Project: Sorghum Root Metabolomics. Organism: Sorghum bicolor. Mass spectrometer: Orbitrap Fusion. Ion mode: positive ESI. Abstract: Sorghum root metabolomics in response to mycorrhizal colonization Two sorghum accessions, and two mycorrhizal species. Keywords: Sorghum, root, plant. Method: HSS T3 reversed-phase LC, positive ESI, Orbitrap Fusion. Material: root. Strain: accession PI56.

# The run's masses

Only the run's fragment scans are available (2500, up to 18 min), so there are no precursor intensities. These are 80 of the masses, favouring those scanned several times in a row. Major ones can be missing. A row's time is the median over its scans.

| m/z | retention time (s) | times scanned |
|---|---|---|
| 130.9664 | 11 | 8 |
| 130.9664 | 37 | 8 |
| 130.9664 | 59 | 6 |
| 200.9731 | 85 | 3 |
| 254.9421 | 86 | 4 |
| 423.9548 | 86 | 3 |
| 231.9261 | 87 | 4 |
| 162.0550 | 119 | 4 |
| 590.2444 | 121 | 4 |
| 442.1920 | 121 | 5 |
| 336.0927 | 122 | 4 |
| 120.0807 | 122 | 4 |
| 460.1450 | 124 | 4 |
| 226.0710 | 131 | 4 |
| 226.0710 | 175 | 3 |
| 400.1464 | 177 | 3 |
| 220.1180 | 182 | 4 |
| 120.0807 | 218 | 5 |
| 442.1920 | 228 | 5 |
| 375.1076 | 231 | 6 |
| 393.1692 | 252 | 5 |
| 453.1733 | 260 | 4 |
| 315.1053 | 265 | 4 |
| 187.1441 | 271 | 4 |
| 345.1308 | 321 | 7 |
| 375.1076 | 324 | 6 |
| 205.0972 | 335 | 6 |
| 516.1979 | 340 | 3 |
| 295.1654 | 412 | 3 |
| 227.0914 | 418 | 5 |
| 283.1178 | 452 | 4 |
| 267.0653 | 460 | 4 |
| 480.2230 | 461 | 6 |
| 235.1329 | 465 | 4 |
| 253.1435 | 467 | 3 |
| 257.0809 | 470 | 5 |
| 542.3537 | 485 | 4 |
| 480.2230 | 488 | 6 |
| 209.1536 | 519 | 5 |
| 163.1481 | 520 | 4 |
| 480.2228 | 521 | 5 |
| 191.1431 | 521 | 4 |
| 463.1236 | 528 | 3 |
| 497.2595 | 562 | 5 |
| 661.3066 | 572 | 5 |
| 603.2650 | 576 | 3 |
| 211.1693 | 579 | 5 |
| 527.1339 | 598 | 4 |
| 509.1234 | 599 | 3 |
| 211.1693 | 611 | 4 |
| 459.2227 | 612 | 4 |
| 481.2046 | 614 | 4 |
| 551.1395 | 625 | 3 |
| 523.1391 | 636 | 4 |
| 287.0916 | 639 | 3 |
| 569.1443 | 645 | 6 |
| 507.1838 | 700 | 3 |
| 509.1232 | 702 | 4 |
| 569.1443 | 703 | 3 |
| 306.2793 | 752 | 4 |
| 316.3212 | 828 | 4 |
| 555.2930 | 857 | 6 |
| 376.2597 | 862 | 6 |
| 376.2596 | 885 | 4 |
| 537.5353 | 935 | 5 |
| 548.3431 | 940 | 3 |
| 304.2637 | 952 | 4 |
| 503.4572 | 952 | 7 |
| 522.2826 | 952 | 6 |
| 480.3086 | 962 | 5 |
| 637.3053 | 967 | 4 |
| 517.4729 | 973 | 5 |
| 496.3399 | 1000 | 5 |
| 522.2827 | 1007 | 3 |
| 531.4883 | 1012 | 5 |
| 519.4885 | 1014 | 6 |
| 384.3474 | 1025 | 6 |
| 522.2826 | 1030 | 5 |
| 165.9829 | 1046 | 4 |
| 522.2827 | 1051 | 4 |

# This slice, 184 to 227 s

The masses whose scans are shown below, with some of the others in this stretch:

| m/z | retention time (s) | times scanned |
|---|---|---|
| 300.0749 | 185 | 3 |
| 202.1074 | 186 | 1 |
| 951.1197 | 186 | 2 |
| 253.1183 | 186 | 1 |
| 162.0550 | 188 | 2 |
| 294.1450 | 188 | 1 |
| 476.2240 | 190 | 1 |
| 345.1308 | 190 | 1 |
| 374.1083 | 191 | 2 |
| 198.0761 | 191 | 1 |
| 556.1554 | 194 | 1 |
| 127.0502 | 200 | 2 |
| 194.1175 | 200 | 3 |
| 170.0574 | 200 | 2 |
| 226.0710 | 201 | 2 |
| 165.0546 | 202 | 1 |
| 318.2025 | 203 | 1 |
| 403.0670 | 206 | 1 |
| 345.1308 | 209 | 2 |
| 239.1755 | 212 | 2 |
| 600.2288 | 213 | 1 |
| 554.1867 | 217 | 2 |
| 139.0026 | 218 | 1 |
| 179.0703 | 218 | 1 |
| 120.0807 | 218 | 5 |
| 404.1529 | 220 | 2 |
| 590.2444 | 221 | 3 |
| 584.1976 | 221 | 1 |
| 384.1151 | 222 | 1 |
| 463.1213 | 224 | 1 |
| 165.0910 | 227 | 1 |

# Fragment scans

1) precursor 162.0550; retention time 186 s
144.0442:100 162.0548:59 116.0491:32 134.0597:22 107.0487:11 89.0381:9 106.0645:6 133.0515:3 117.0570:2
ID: Ion C9H8NO2+, likely [M+H]+ of C9H7NO2; structure open.
Assigned peaks: m/z 89.0381 C7H5+; m/z 106.0645 C7H8N+; m/z 107.0487 C7H7O+; m/z 116.0491 C8H6N+; m/z 134.0597 C8H8NO+; m/z 144.0442 C9H6NO+; m/z 162.0548 C9H8NO2+ (precursor)
Possible structures for C9H7NO2 [M+H]+ (probability): 0.10 2,4-Quinolinediol, Oc1cc(O)c2ccccc2n1; 0.06 2,8-Quinolinediol, O=c1ccc2cccc(O)c2[nH]1; 0.04 quinoline-2,6-diol, Oc1ccc2nc(O)ccc2c1; 0.04 7-hydroxy-1H-quinolin-2-one, O=c1ccc2ccc(O)cc2[nH]1; 0.76 not listed

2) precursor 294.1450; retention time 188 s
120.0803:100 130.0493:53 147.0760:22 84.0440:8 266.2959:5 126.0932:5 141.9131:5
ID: Phe-Gln, NC(=O)CCC(NC(=O)C(N)Cc1ccccc1)C(=O)O or a close isomer (C14H19N3O4, [M+H]+). Likely class: Carboxylic acids and derivatives.
Assigned peaks: m/z 84.0440 C4H6NO+; m/z 120.0803 C8H10N+; m/z 130.0493 C5H8NO3+; m/z 147.0760 C5H11N2O3+

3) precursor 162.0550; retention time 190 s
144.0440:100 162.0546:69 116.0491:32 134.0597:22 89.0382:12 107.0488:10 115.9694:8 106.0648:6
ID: Ion C9H8NO2+, likely [M+H]+ of C9H7NO2; structure open.
Assigned peaks: m/z 89.0382 C7H5+; m/z 106.0648 C7H8N+; m/z 107.0488 C7H7O+; m/z 116.0491 C8H6N+; m/z 134.0597 C8H8NO+; m/z 144.0440 C9H6NO+; m/z 162.0546 C9H8NO2+ (precursor)
Possible structures for C9H7NO2 [M+H]+ (probability): 0.10 2,4-Quinolinediol, Oc1cc(O)c2ccccc2n1; 0.06 2,8-Quinolinediol, O=c1ccc2cccc(O)c2[nH]1; 0.04 quinoline-2,6-diol, Oc1ccc2nc(O)ccc2c1; 0.04 7-hydroxy-1H-quinolin-2-one, O=c1ccc2ccc(O)cc2[nH]1; 0.76 not listed

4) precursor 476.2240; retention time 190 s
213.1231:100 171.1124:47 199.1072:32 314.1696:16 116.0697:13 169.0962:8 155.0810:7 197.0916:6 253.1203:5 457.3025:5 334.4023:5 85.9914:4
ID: Ion C20H34N3O10+, likely [M+H]+ of C20H33N3O10; structure open.
Assigned peaks: m/z 116.0697 C5H10NO2+; m/z 155.0810 C7H11N2O2+; m/z 169.0962 C8H13N2O2+; m/z 171.1124 C8H15N2O2+; m/z 197.0916 C9H13N2O3+; m/z 199.1072 C9H15N2O3+; m/z 213.1231 C10H17N2O3+; m/z 314.1696 C14H24N3O5+
Possible structures for C20H33N3O10 [M+H]+ (probability): 0.16 CC(OC1OC(CO)C(O)C(O)C1O)C(N)C(=O)N1CCCC1C(=O)N1CCCC1C(=O)O (in silico); 0.84 not listed

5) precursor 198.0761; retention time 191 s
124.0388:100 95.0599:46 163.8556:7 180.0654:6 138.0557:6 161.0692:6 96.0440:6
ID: The ion is C9H12NO4+. Likely class: Pyridines and derivatives. Possibly formed in the source.
Assigned peaks: m/z 96.0440 C5H6NO+; m/z 124.0388 C6H6NO2+; m/z 180.0654 C9H10NO3+

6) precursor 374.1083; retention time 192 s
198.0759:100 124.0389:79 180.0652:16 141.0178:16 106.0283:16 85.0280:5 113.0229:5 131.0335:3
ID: The ion is C15H20NO10+. Likely class: Organooxygen compounds.
Assigned peaks: m/z 85.0280 C4H5O2+; m/z 106.0283 C6H4NO+; m/z 113.0229 C5H5O3+; m/z 124.0389 C6H6NO2+; m/z 141.0178 C6H5O4+; m/z 180.0652 C9H10NO3+; m/z 198.0759 C9H12NO4+

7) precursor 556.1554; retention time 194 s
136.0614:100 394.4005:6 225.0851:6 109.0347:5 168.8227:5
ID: [M+H]+ of C20H26N7O10P; best candidate, uncertain: Cc1cn(C2CC(OP(=O)(O)OCC3OC(n4cnc5c(N)ncnc54)CC3O)C(CO)O2)c(=O)[nH]c1=O.
Assigned peaks: m/z 136.0614 C5H6N5+
Possible structures for C20H26N7O10P [M+H]+ (probability): 0.69 Cc1cn(C2CC(OP(=O)(O)OCC3OC(n4cnc5c(N)ncnc54)CC3O)C(CO)O2)c(=O)[nH]c1=O; 0.31 not listed

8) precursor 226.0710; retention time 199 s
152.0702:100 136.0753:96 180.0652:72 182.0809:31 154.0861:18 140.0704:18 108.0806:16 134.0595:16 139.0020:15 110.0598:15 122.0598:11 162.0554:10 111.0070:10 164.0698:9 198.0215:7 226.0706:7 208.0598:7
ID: Ion C10H12NO5+, likely [M+H]+ of C10H11NO5; structure open.
Assigned peaks: m/z 108.0806 C7H10N+; m/z 110.0598 C6H8NO+; m/z 111.0070 C5H3O3+; m/z 122.0598 C7H8NO+; m/z 134.0595 C8H8NO+; m/z 136.0753 C8H10NO+; m/z 140.0704 C7H10NO2+; m/z 152.0702 C8H10NO2+; m/z 154.0861 C8H12NO2+; m/z 162.0554 C9H8NO2+; m/z 164.0698 C9H10NO2+; m/z 180.0652 C9H10NO3+; m/z 182.0809 C9H12NO3+; m/z 208.0598 C10H10NO4+; m/z 226.0706 C10H12NO5+ (precursor)

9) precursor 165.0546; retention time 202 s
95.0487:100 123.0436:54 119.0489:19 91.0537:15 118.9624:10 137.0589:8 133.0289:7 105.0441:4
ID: The ion is C9H9O3+.
Assigned peaks: m/z 91.0537 C7H7+; m/z 95.0487 C6H7O+; m/z 119.0489 C8H7O+; m/z 123.0436 C7H7O2+; m/z 133.0289 C8H5O2+; m/z 137.0589 C8H9O2+

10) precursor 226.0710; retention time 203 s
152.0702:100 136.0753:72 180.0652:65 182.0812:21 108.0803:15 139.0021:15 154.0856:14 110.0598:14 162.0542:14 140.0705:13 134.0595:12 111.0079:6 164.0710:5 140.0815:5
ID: Ion C10H12NO5+, likely [M+H]+ of C10H11NO5; structure open.
Assigned peaks: m/z 108.0803 C7H10N+; m/z 110.0598 C6H8NO+; m/z 111.0079 C5H3O3+; m/z 134.0595 C8H8NO+; m/z 136.0753 C8H10NO+; m/z 140.0705 C7H10NO2+; m/z 152.0702 C8H10NO2+; m/z 154.0856 C8H12NO2+; m/z 162.0542 C9H8NO2+; m/z 164.0710 C9H10NO2+; m/z 180.0652 C9H10NO3+; m/z 182.0812 C9H12NO3+

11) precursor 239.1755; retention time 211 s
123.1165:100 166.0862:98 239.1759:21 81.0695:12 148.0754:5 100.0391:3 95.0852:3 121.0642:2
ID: Ion C13H23N2O2+, likely [M+H]+ of C13H22N2O2; structure open.
Assigned peaks: m/z 81.0695 C6H9+; m/z 123.1165 C9H15+; m/z 166.0862 C9H12NO2+; m/z 239.1759 C13H23N2O2+ (precursor)
Possible structures for C13H22N2O2 [M+H]+ (probability): 0.49 1-(2,2,6,6-tetramethylpiperidin-4-yl)pyrrolidine-2,5-dione, CC1(C)CC(N2C(=O)CCC2=O)CC(C)(C)N1; 0.12 1-(2,2,6,6-tetramethylpiperidin-4-yl)pyrrolidine-2,4-dione, CC1(C)CC(N2CC(=O)CC2=O)CC(C)(C)N1; 0.04 3-(2,2,6,6-tetramethylpiperidin-4-yl)pyrrolidine-2,5-dione, CC1(C)CC(C2CC(=O)NC2=O)CC(C)(C)N1; 0.35 not listed

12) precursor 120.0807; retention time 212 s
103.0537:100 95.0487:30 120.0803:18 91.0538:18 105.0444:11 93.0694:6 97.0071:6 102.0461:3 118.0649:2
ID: The ion is C8H10N+.
Assigned peaks: m/z 91.0538 C7H7+; m/z 93.0694 C7H9+; m/z 103.0537 C8H7+; m/z 120.0803 C8H10N+ (precursor)

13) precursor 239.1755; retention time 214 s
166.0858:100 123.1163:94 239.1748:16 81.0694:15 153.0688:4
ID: Ion C13H23N2O2+, likely [M+H]+ of C13H22N2O2; structure open.
Assigned peaks: m/z 81.0694 C6H9+; m/z 123.1163 C9H15+; m/z 166.0858 C9H12NO2+; m/z 239.1748 C13H23N2O2+ (precursor)
Possible structures for C13H22N2O2 [M+H]+ (probability): 0.49 1-(2,2,6,6-tetramethylpiperidin-4-yl)pyrrolidine-2,5-dione, CC1(C)CC(N2C(=O)CCC2=O)CC(C)(C)N1; 0.12 1-(2,2,6,6-tetramethylpiperidin-4-yl)pyrrolidine-2,4-dione, CC1(C)CC(N2CC(=O)CC2=O)CC(C)(C)N1; 0.04 3-(2,2,6,6-tetramethylpiperidin-4-yl)pyrrolidine-2,5-dione, CC1(C)CC(C2CC(=O)NC2=O)CC(C)(C)N1; 0.35 not listed

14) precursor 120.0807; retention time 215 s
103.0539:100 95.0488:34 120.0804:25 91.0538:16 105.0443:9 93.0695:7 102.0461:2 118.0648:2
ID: The ion is C8H10N+.
Assigned peaks: m/z 91.0538 C7H7+; m/z 93.0695 C7H9+; m/z 103.0539 C8H7+; m/z 120.0804 C8H10N+ (precursor)

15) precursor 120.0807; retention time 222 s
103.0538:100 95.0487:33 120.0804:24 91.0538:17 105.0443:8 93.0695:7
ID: The ion is C8H10N+.
Assigned peaks: m/z 91.0538 C7H7+; m/z 93.0695 C7H9+; m/z 103.0538 C8H7+; m/z 120.0804 C8H10N+ (precursor)

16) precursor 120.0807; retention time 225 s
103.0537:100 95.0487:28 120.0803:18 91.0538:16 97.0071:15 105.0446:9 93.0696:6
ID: The ion is C8H10N+.
Assigned peaks: m/z 91.0538 C7H7+; m/z 93.0696 C7H9+; m/z 103.0537 C8H7+; m/z 120.0803 C8H10N+ (precursor)

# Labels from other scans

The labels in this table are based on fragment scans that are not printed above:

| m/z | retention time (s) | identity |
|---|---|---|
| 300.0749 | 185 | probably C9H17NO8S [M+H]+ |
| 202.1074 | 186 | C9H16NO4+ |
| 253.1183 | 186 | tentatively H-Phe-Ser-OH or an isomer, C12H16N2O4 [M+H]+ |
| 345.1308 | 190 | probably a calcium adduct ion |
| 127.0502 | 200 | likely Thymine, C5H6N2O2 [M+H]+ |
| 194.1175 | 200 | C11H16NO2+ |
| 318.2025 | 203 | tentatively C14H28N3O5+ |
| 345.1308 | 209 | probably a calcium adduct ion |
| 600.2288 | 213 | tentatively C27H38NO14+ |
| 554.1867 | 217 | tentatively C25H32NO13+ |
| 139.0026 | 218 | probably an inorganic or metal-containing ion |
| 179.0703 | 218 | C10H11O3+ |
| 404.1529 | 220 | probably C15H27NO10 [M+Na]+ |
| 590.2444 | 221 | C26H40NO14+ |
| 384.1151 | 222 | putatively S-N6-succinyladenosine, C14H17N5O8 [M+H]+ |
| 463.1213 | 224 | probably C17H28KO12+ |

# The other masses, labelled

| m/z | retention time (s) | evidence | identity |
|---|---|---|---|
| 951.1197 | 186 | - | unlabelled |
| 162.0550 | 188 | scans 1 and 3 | probably C9H7NO2 [M+H]+ |
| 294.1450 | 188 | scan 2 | Phe-Gln or an isomer, C14H19N3O4 [M+H]+ |
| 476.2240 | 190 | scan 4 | probably C20H33N3O10 [M+H]+ |
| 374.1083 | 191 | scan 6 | C15H20NO10+ |
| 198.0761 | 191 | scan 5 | C9H12NO4+ |
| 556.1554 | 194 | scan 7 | tentatively Cc1cn(C2CC(OP(=O)(O)OCC3OC(n4cnc5c(N)ncnc54)CC3O)C(CO)O2)c(=O)[nH]c1=O, C20H26N7O10P [M+H]+ |
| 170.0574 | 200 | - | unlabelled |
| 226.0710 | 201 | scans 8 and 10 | probably C10H11NO5 [M+H]+ |
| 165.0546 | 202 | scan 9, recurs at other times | C9H9O3+ (perhaps background, or a peak's tail) |
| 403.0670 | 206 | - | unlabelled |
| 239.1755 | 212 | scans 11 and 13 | probably C13H22N2O2 [M+H]+ |
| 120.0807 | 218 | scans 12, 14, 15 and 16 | C8H10N+ |
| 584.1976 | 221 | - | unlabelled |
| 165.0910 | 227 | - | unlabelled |